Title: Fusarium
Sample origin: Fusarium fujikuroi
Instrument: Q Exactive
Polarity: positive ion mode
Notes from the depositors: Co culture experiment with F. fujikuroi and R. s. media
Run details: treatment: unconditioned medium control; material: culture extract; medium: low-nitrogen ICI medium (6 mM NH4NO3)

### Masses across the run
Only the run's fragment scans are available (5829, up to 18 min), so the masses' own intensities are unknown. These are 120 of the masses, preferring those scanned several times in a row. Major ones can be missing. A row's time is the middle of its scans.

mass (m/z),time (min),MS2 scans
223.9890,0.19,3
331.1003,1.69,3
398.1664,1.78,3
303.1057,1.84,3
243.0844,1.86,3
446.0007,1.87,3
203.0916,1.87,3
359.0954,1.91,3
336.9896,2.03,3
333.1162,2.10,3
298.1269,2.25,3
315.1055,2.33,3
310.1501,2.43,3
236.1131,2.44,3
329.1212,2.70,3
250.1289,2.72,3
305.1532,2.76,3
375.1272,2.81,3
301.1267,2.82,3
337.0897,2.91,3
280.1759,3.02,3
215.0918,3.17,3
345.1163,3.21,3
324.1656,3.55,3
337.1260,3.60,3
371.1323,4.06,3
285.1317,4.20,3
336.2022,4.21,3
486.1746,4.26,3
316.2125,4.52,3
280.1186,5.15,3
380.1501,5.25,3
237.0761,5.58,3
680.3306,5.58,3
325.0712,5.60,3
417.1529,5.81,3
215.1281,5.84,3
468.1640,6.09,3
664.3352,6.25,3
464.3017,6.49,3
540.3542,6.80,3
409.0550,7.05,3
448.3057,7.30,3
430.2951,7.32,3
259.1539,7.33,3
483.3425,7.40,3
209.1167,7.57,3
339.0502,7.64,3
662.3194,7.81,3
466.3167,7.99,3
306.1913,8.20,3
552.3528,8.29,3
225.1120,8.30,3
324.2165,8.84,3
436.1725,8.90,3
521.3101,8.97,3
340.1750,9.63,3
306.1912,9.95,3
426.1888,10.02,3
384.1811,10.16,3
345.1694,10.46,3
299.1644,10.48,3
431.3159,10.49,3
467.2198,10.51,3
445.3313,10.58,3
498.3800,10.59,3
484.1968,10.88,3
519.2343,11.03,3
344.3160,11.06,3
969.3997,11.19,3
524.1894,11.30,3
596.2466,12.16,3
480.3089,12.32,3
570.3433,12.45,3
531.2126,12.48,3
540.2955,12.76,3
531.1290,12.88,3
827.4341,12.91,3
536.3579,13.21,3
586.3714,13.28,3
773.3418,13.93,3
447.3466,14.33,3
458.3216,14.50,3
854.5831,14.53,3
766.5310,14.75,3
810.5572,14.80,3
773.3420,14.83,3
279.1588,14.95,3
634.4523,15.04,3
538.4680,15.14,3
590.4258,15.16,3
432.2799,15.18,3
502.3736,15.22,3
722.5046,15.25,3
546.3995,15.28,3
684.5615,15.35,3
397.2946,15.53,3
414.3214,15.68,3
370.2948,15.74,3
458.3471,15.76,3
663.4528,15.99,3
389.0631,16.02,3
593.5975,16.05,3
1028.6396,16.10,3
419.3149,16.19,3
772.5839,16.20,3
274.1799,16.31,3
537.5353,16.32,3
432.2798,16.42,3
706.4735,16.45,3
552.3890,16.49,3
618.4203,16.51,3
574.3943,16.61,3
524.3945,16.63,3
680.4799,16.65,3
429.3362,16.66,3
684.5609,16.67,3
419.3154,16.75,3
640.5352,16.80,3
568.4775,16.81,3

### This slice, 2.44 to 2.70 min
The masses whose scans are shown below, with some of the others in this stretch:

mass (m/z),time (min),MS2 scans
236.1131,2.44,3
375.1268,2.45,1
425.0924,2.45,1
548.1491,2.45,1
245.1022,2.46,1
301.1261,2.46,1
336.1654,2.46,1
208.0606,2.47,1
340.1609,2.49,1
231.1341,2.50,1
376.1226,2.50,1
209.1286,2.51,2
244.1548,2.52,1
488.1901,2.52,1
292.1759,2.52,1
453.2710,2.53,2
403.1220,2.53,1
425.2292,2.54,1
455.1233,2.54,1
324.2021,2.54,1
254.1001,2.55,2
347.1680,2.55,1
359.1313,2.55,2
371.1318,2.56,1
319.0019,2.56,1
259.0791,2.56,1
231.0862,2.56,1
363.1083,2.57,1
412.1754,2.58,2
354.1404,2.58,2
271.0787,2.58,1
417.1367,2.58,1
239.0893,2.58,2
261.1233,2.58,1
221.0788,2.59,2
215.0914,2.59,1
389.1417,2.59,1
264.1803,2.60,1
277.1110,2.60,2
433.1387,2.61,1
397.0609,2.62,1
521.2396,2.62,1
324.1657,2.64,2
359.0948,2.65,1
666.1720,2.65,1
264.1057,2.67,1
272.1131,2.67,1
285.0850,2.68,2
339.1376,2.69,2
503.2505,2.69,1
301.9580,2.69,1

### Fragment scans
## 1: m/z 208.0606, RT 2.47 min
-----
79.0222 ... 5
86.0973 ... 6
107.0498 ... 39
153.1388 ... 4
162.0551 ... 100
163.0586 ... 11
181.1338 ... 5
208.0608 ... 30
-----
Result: Ion C10H10NO4+, likely [M+H]+ of C10H9NO4; structure open. Confidence 0.92.
Candidates for C10H9NO4 [M+H]+, with the chance of each: 13% O=C1NC(C(=O)O)Cc2ccc(O)cc21; 4% JS-1, O=C(O)C1Cc2cc(O)c(O)cc2C=N1; 83% not listed
Assigned peaks: m/z 208.0608 C10H10NO4+ (precursor); m/z 162.0551 C9H8NO2+ (CH2O2 lost); m/z 107.0498 C7H7O+

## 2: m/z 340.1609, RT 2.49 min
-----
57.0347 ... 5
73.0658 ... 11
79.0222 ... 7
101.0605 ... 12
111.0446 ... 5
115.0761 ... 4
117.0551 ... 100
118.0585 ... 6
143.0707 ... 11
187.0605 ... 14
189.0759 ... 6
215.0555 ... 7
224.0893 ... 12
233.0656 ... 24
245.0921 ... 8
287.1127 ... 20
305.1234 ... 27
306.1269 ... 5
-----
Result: Best ion formula, uncertain: C13H26NO9+. Another ion of the same compound would help confirm this. Confidence 0.54.
Assigned peaks: m/z 305.1234 C13H21O8+ (H2O + NH3 lost); m/z 287.1127 C13H19O7+ (2 H2O + NH3 lost); m/z 189.0759 C8H13O5+; m/z 187.0605 C8H11O5+; m/z 143.0707 C7H11O3+; m/z 117.0551 C5H9O3+; m/z 115.0761 C6H11O2+; m/z 111.0446 C6H7O2+; m/z 101.0605 C5H9O2+; m/z 73.0658 C4H9O+

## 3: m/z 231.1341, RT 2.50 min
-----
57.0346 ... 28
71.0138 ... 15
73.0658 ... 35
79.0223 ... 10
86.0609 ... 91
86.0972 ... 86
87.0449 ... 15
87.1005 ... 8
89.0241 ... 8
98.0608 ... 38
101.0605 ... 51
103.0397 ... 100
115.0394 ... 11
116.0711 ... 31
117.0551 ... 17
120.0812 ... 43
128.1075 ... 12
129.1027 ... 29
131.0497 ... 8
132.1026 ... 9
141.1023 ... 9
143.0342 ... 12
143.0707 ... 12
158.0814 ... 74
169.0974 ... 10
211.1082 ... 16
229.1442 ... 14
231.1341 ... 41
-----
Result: The ion is C10H19N2O4+. Confidence 0.94. Likely class: Carboxylic acids and derivatives.
Assigned peaks: m/z 231.1341 C10H19N2O4+ (precursor); m/z 169.0974 C8H13N2O2+ (C2H6O2 lost); m/z 158.0814 C7H12NO3+ (C3H7NO lost); m/z 143.0707 C7H11O3+ (C3H8N2O lost); m/z 143.0342 C6H7O4+ (C4H12N2 lost); m/z 141.1023 C7H13N2O+ (C3H6O3 lost); m/z 132.1026 C6H14NO2+ (C4H5NO2 lost); m/z 131.0497 C9H7O+; m/z 129.1027 C6H13N2O+; m/z 128.1075 C7H14NO+; m/z 120.0812 C8H10N+; m/z 117.0551 C5H9O3+; m/z 116.0711 C5H10NO2+; m/z 115.0394 C5H7O3+; m/z 103.0397 C4H7O3+; m/z 101.0605 C5H9O2+; m/z 98.0608 C5H8NO+; m/z 89.0241 C3H5O3+; m/z 87.0449 C4H7O2+; m/z 86.0972 C5H12N+; m/z 86.0609 C4H8NO+; m/z 73.0658 C4H9O+; m/z 71.0138 C3H3O2+; m/z 57.0346 C3H5O+

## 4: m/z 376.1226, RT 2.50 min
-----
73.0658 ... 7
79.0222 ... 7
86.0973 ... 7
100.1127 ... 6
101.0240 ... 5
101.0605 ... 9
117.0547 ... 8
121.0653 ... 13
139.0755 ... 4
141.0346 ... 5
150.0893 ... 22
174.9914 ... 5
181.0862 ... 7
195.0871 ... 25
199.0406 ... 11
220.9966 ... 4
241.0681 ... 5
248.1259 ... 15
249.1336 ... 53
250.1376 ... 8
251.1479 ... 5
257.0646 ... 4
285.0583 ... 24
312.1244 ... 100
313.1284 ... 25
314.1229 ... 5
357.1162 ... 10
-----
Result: Best ion formula, uncertain: C15H22NO10+. This scan alone may not settle the call.

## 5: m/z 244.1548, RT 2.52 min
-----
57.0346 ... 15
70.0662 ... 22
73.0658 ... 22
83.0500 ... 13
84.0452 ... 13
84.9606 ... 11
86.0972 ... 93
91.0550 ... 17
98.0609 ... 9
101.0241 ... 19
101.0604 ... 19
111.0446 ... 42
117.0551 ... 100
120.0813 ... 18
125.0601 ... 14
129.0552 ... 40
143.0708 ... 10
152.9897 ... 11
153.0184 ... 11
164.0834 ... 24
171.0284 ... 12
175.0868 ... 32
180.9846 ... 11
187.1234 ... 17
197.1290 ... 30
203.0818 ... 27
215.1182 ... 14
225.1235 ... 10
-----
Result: Best ion formula, uncertain: C12H22NO4+. Confidence 0.77.
Assigned peaks: m/z 164.0834 C10H12O2+•; m/z 143.0708 C7H11O3+; m/z 129.0552 C6H9O3+; m/z 125.0601 C7H9O2+; m/z 120.0813 C8H10N+; m/z 117.0551 C5H9O3+; m/z 111.0446 C6H7O2+; m/z 101.0604 C5H9O2+; m/z 101.0241 C4H5O3+; m/z 98.0609 C5H8NO+; m/z 91.0550 C7H7+; m/z 86.0972 C5H12N+; m/z 84.0452 C4H6NO+; m/z 83.0500 C5H7O+; m/z 73.0658 C4H9O+; m/z 70.0662 C4H8N+; m/z 57.0346 C3H5O+

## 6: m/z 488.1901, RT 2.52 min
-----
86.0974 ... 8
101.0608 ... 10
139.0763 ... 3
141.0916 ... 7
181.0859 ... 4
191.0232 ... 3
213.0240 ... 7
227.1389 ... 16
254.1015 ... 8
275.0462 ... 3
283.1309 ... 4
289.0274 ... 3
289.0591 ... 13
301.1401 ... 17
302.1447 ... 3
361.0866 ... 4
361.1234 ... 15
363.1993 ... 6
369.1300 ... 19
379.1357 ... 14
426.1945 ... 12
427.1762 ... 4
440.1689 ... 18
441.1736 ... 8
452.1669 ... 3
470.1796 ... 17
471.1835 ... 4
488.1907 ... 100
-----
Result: Ranked ion formulas (unconfirmed): C25H29F2N3O3P+ 0.22. Neutral losses: H2O to 470.1796. Low-mass fragments fit 141.0916 C8H13O2+, 139.0763 C8H11O2+, 101.0608 C5H9O2+, 86.0974 C5H12N+. Commonly read as 86.0974 (leucine or isoleucine immonium), though other structures fit.

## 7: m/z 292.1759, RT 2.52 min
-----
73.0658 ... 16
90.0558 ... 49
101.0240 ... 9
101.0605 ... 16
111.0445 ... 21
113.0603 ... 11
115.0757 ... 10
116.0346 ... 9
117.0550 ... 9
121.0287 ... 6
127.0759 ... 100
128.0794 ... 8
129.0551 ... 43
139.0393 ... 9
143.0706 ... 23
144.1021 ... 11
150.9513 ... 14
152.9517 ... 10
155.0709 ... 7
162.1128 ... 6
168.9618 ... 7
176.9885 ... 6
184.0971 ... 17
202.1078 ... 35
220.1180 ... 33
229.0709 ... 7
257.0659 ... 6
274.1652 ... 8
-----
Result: Ranked ion formulas (unconfirmed): C13H26NO6+ 0.89. Top candidate: [M+H]+ of C13H25NO6. Under C13H26NO6+: assigned ions: 274.1652 C13H24NO5+, 220.1180 C9H18NO5+, 202.1078 C9H16NO4+, 162.1128 C7H16NO3+, 155.0709 C8H11O3+, 144.1021 C7H14NO2+, 143.0706 C7H11O3+, 139.0393 C7H7O3+, 129.0551 C6H9O3+, 127.0759 C7H11O2+, 121.0287 C7H5O2+, 117.0550 C5H9O3+, 116.0346 C4H6NO3+, 115.0757 C6H11O2+, 113.0603 C6H9O2+, 111.0445 C6H7O2+, 101.0605 C5H9O2+, 101.0240 C4H5O3+, 90.0558 C3H8NO2+, 73.0658 C4H9O+.

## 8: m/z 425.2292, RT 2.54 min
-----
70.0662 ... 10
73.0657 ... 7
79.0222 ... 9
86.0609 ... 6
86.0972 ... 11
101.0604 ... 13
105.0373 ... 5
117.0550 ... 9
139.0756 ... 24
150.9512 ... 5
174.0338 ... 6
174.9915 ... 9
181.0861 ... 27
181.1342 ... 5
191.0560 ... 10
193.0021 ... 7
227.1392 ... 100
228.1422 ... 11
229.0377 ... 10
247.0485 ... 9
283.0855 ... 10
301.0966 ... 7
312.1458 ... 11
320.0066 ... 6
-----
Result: Low-mass fragments fit 117.0550 C5H9O3+, 101.0604 C5H9O2+, 86.0972 C5H12N+, 86.0609 C4H8NO+, 73.0657 C4H9O+.

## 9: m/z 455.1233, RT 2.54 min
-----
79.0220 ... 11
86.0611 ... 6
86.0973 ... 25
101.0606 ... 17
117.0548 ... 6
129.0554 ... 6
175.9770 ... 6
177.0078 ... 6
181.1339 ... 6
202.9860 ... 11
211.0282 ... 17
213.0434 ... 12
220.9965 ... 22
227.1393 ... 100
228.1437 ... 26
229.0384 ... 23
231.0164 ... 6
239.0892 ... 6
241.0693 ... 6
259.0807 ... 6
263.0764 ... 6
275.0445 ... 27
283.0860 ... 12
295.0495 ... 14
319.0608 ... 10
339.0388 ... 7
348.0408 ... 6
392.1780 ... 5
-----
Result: Ranked ion formulas (unconfirmed): C18H23N4O8S+ 0.36. Low-mass fragments fit 129.0554 C6H9O3+, 117.0548 C5H9O3+, 101.0606 C5H9O2+, 86.0973 C5H12N+, 86.0611 C4H8NO+. Commonly read as 86.0973 (leucine or isoleucine immonium), though other structures fit.

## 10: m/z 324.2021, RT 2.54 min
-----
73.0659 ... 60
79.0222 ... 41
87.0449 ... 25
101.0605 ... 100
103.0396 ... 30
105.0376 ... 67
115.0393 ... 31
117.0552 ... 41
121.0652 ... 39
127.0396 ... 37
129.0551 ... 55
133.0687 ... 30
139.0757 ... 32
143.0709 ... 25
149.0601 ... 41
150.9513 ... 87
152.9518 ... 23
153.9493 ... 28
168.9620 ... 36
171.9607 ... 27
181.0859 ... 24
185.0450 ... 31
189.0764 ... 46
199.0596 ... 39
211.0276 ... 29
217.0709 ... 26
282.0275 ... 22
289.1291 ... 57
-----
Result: Low-mass fragments fit 121.0652 C8H9O+, 117.0552 C5H9O3+, 115.0393 C5H7O3+, 103.0396 C4H7O3+, 101.0605 C5H9O2+, 87.0449 C4H7O2+.

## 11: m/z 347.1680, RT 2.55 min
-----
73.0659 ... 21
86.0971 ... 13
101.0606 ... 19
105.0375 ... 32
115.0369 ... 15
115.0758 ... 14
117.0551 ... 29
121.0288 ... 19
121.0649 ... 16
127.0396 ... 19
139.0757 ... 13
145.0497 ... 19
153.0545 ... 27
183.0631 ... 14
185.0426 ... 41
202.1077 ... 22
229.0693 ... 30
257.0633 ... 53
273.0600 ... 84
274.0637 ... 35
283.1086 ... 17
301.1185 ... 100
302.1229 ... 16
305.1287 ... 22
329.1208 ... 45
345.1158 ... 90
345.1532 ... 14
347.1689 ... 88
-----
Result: Low-mass fragments fit 127.0396 C6H7O3+, 117.0551 C5H9O3+, 115.0758 C6H11O2+, 101.0606 C5H9O2+, 86.0971 C5H12N+.

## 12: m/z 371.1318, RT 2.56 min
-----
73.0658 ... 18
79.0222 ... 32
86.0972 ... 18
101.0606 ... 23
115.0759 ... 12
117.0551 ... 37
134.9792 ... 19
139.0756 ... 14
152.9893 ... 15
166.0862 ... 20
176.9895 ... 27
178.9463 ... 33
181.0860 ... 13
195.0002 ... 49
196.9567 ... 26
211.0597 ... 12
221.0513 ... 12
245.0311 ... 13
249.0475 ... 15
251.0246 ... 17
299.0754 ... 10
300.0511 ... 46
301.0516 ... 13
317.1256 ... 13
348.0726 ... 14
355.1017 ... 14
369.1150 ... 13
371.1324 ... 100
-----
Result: Low-mass fragments fit 117.0551 C5H9O3+, 115.0759 C6H11O2+, 101.0606 C5H9O2+, 86.0972 C5H12N+, 73.0658 C4H9O+. Commonly read as 86.0972 (leucine or isoleucine immonium), though other structures fit.

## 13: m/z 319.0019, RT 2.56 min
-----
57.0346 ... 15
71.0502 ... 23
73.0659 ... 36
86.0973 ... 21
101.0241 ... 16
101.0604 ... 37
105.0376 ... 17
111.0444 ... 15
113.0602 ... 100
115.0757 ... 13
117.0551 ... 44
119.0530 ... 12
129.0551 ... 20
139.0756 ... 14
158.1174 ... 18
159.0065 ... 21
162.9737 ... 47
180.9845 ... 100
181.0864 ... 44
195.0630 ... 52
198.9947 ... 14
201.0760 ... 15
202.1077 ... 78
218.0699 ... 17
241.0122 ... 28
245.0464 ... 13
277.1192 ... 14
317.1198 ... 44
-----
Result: Low-mass fragments fit 117.0551 C5H9O3+, 115.0757 C6H11O2+, 113.0602 C6H9O2+, 111.0444 C6H7O2+, 101.0604 C5H9O2+, 101.0241 C4H5O3+, 86.0973 C5H12N+. Commonly read as 86.0973 (leucine or isoleucine immonium), though other structures fit.

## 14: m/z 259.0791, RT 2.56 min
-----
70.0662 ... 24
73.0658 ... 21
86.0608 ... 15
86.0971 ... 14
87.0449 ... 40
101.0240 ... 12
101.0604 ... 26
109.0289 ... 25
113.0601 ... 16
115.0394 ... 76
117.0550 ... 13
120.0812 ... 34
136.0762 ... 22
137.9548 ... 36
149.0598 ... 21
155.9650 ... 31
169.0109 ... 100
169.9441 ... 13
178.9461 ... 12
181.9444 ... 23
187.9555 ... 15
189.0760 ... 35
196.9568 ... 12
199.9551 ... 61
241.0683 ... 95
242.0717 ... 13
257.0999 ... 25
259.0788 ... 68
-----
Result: Neutral losses: H2O to 241.0683. Low-mass fragments fit 136.0762 C8H10NO+, 117.0550 C5H9O3+, 115.0394 C5H7O3+, 113.0601 C6H9O2+, 109.0289 C6H5O2+, 101.0604 C5H9O2+, 101.0240 C4H5O3+, 87.0449 C4H7O2+, 86.0608 C4H8NO+, 73.0658 C4H9O+. Commonly read as 136.0762 (tyrosine immonium), though other structures fit.

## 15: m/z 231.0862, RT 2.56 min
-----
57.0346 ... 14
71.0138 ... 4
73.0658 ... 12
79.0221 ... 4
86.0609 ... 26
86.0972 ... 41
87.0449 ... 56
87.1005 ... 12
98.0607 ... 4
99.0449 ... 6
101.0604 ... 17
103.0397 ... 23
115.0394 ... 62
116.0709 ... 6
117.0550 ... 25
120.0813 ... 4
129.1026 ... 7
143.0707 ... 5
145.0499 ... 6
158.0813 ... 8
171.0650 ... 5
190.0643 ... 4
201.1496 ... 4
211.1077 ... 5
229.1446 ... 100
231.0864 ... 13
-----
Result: Low-mass fragments fit 143.0707 C7H11O3+, 117.0550 C5H9O3+, 115.0394 C5H7O3+, 103.0397 C4H7O3+, 101.0604 C5H9O2+, 99.0449 C5H7O2+, 87.0449 C4H7O2+, 86.0609 C4H8NO+, 73.0658 C4H9O+.

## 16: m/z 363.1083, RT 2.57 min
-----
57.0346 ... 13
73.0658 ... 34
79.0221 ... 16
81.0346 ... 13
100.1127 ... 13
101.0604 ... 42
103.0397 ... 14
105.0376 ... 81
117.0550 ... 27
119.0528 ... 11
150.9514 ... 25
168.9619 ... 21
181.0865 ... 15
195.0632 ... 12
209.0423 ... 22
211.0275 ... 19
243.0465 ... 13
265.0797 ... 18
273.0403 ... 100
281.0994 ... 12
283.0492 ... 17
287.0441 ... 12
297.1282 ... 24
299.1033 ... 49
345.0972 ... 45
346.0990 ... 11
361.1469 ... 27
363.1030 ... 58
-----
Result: Low-mass fragments fit 117.0550 C5H9O3+, 103.0397 C4H7O3+, 101.0604 C5H9O2+, 100.1127 C6H14N+, 81.0346 C5H5O+, 73.0658 C4H9O+.

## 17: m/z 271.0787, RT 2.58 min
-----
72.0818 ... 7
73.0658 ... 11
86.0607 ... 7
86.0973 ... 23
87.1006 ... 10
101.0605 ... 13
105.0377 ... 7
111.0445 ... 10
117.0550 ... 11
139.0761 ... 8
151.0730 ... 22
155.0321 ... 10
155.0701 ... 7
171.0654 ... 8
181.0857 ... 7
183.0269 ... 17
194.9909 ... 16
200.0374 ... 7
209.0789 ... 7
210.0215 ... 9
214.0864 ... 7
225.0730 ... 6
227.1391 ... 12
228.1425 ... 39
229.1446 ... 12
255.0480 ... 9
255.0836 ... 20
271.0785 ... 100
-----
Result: Neutral losses: CH2O2 to 225.0730. Low-mass fragments fit 117.0550 C5H9O3+, 111.0445 C6H7O2+, 101.0605 C5H9O2+, 73.0658 C4H9O+.

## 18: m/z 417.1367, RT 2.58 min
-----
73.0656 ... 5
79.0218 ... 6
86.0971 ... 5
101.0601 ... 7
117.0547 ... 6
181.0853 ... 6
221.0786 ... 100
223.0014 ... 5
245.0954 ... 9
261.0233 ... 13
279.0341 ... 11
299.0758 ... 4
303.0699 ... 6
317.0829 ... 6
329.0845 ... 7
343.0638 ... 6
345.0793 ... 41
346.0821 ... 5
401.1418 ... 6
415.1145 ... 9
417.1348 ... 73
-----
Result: Low-mass fragments fit 117.0547 C5H9O3+, 101.0601 C5H9O2+, 86.0971 C5H12N+, 73.0656 C4H9O+.

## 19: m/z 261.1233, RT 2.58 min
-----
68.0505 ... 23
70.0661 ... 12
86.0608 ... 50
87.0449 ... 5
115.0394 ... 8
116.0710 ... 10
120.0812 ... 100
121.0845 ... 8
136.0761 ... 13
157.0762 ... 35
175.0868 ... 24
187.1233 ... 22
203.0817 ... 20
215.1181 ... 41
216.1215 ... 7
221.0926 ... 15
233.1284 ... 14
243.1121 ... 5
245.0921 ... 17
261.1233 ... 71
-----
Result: Best ion formula, uncertain: C14H17N2O3+. Confidence 0.78.
Assigned peaks: m/z 261.1233 C14H17N2O3+ (precursor); m/z 245.0921 C13H13N2O3+ (CH4 lost); m/z 233.1284 C13H17N2O2+ (CO lost); m/z 221.0926 C11H13N2O3+ (C3H4 lost); m/z 215.1181 C13H15N2O+ (CH2O2 lost); m/z 203.0817 C11H11N2O2+ (C3H6O lost); m/z 187.1233 C12H15N2+ (C2H2O3 lost); m/z 175.0868 C10H11N2O+ (C4H6O2 lost); m/z 157.0762 C10H9N2+; m/z 136.0761 C8H10NO+; m/z 120.0812 C8H10N+; m/z 116.0710 C5H10NO2+; m/z 115.0394 C5H7O3+; m/z 87.0449 C4H7O2+; m/z 86.0608 C4H8NO+; m/z 70.0661 C4H8N+; m/z 68.0505 C4H6N+

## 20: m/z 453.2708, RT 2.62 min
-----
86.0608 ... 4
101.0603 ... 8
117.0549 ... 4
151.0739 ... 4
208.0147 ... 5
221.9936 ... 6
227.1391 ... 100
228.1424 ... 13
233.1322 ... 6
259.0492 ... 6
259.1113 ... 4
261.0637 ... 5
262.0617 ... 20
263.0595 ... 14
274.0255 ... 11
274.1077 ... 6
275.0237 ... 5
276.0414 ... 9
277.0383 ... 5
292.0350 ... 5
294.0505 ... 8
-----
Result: Best ion formula, uncertain: C22H37N4O6+. Confidence 0.64.
Assigned peaks: m/z 233.1322 C18H17+; m/z 227.1391 C11H19N2O3+; m/z 117.0549 C5H9O3+; m/z 101.0603 C5H9O2+; m/z 86.0608 C4H8NO+

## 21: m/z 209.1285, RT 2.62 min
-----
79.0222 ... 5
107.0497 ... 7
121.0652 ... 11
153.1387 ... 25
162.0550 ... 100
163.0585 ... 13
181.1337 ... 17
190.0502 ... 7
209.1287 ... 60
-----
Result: The ion is C11H17N2O2+. Another ion of the same compound would help confirm this.

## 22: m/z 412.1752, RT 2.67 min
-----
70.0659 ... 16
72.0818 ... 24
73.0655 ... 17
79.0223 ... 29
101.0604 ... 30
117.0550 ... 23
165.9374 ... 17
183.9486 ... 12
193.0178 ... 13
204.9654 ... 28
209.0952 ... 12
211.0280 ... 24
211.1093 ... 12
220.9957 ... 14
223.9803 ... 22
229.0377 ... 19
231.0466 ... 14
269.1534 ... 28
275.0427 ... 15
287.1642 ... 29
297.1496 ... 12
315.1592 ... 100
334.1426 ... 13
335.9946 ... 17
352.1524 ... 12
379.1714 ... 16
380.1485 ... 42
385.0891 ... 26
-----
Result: Ion C23H26NO6+, likely [M+H]+ of C23H25NO6; structure open. Confidence 0.74.
Assigned peaks: m/z 334.1426 C18H22O6+•; m/z 315.1592 C19H23O4+ (C4H3NO2 lost); m/z 297.1496 C19H21O3+; m/z 287.1642 C18H23O3+; m/z 275.0427 C13H9NO6+•; m/z 269.1534 C18H21O2+; m/z 229.0377 C12H7NO4+•; m/z 117.0550 C5H9O3+; m/z 101.0604 C5H9O2+; m/z 73.0655 C4H9O+; m/z 72.0818 C4H10N+; m/z 70.0659 C4H8N+

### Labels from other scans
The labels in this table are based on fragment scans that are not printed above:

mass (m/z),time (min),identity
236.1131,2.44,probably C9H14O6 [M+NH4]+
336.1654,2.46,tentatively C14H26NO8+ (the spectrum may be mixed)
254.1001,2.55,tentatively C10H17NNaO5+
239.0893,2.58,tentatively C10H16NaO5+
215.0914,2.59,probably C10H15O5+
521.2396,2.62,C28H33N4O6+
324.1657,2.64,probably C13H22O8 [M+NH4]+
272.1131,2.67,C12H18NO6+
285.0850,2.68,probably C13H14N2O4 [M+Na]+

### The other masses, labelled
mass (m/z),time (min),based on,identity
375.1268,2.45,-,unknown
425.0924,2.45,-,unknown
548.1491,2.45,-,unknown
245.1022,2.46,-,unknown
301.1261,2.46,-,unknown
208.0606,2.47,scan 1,probably C10H9NO4 [M+H]+
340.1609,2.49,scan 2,tentatively C13H26NO9+
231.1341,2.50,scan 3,C10H19N2O4+
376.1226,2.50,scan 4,tentatively C15H22NO10+
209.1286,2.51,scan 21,probably C11H17N2O2+
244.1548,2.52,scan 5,tentatively C12H22NO4+
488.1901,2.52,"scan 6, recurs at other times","unknown (perhaps background, or a peak's tail)"
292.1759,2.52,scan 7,unknown
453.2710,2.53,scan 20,tentatively C22H37N4O6+
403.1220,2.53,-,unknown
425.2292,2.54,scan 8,unknown
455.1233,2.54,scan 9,unknown
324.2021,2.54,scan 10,unknown
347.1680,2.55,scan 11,unknown
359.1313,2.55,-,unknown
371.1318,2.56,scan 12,unknown
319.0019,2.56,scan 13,unknown
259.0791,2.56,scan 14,unknown
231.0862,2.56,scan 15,unknown
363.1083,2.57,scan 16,unknown
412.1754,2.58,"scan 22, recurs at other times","probably C23H25NO6 [M+H]+ (perhaps background, or a peak's tail)"
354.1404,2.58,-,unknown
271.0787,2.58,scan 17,unknown
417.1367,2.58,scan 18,unknown
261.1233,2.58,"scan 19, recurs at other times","tentatively C14H17N2O3+ (perhaps background, or a peak's tail)"
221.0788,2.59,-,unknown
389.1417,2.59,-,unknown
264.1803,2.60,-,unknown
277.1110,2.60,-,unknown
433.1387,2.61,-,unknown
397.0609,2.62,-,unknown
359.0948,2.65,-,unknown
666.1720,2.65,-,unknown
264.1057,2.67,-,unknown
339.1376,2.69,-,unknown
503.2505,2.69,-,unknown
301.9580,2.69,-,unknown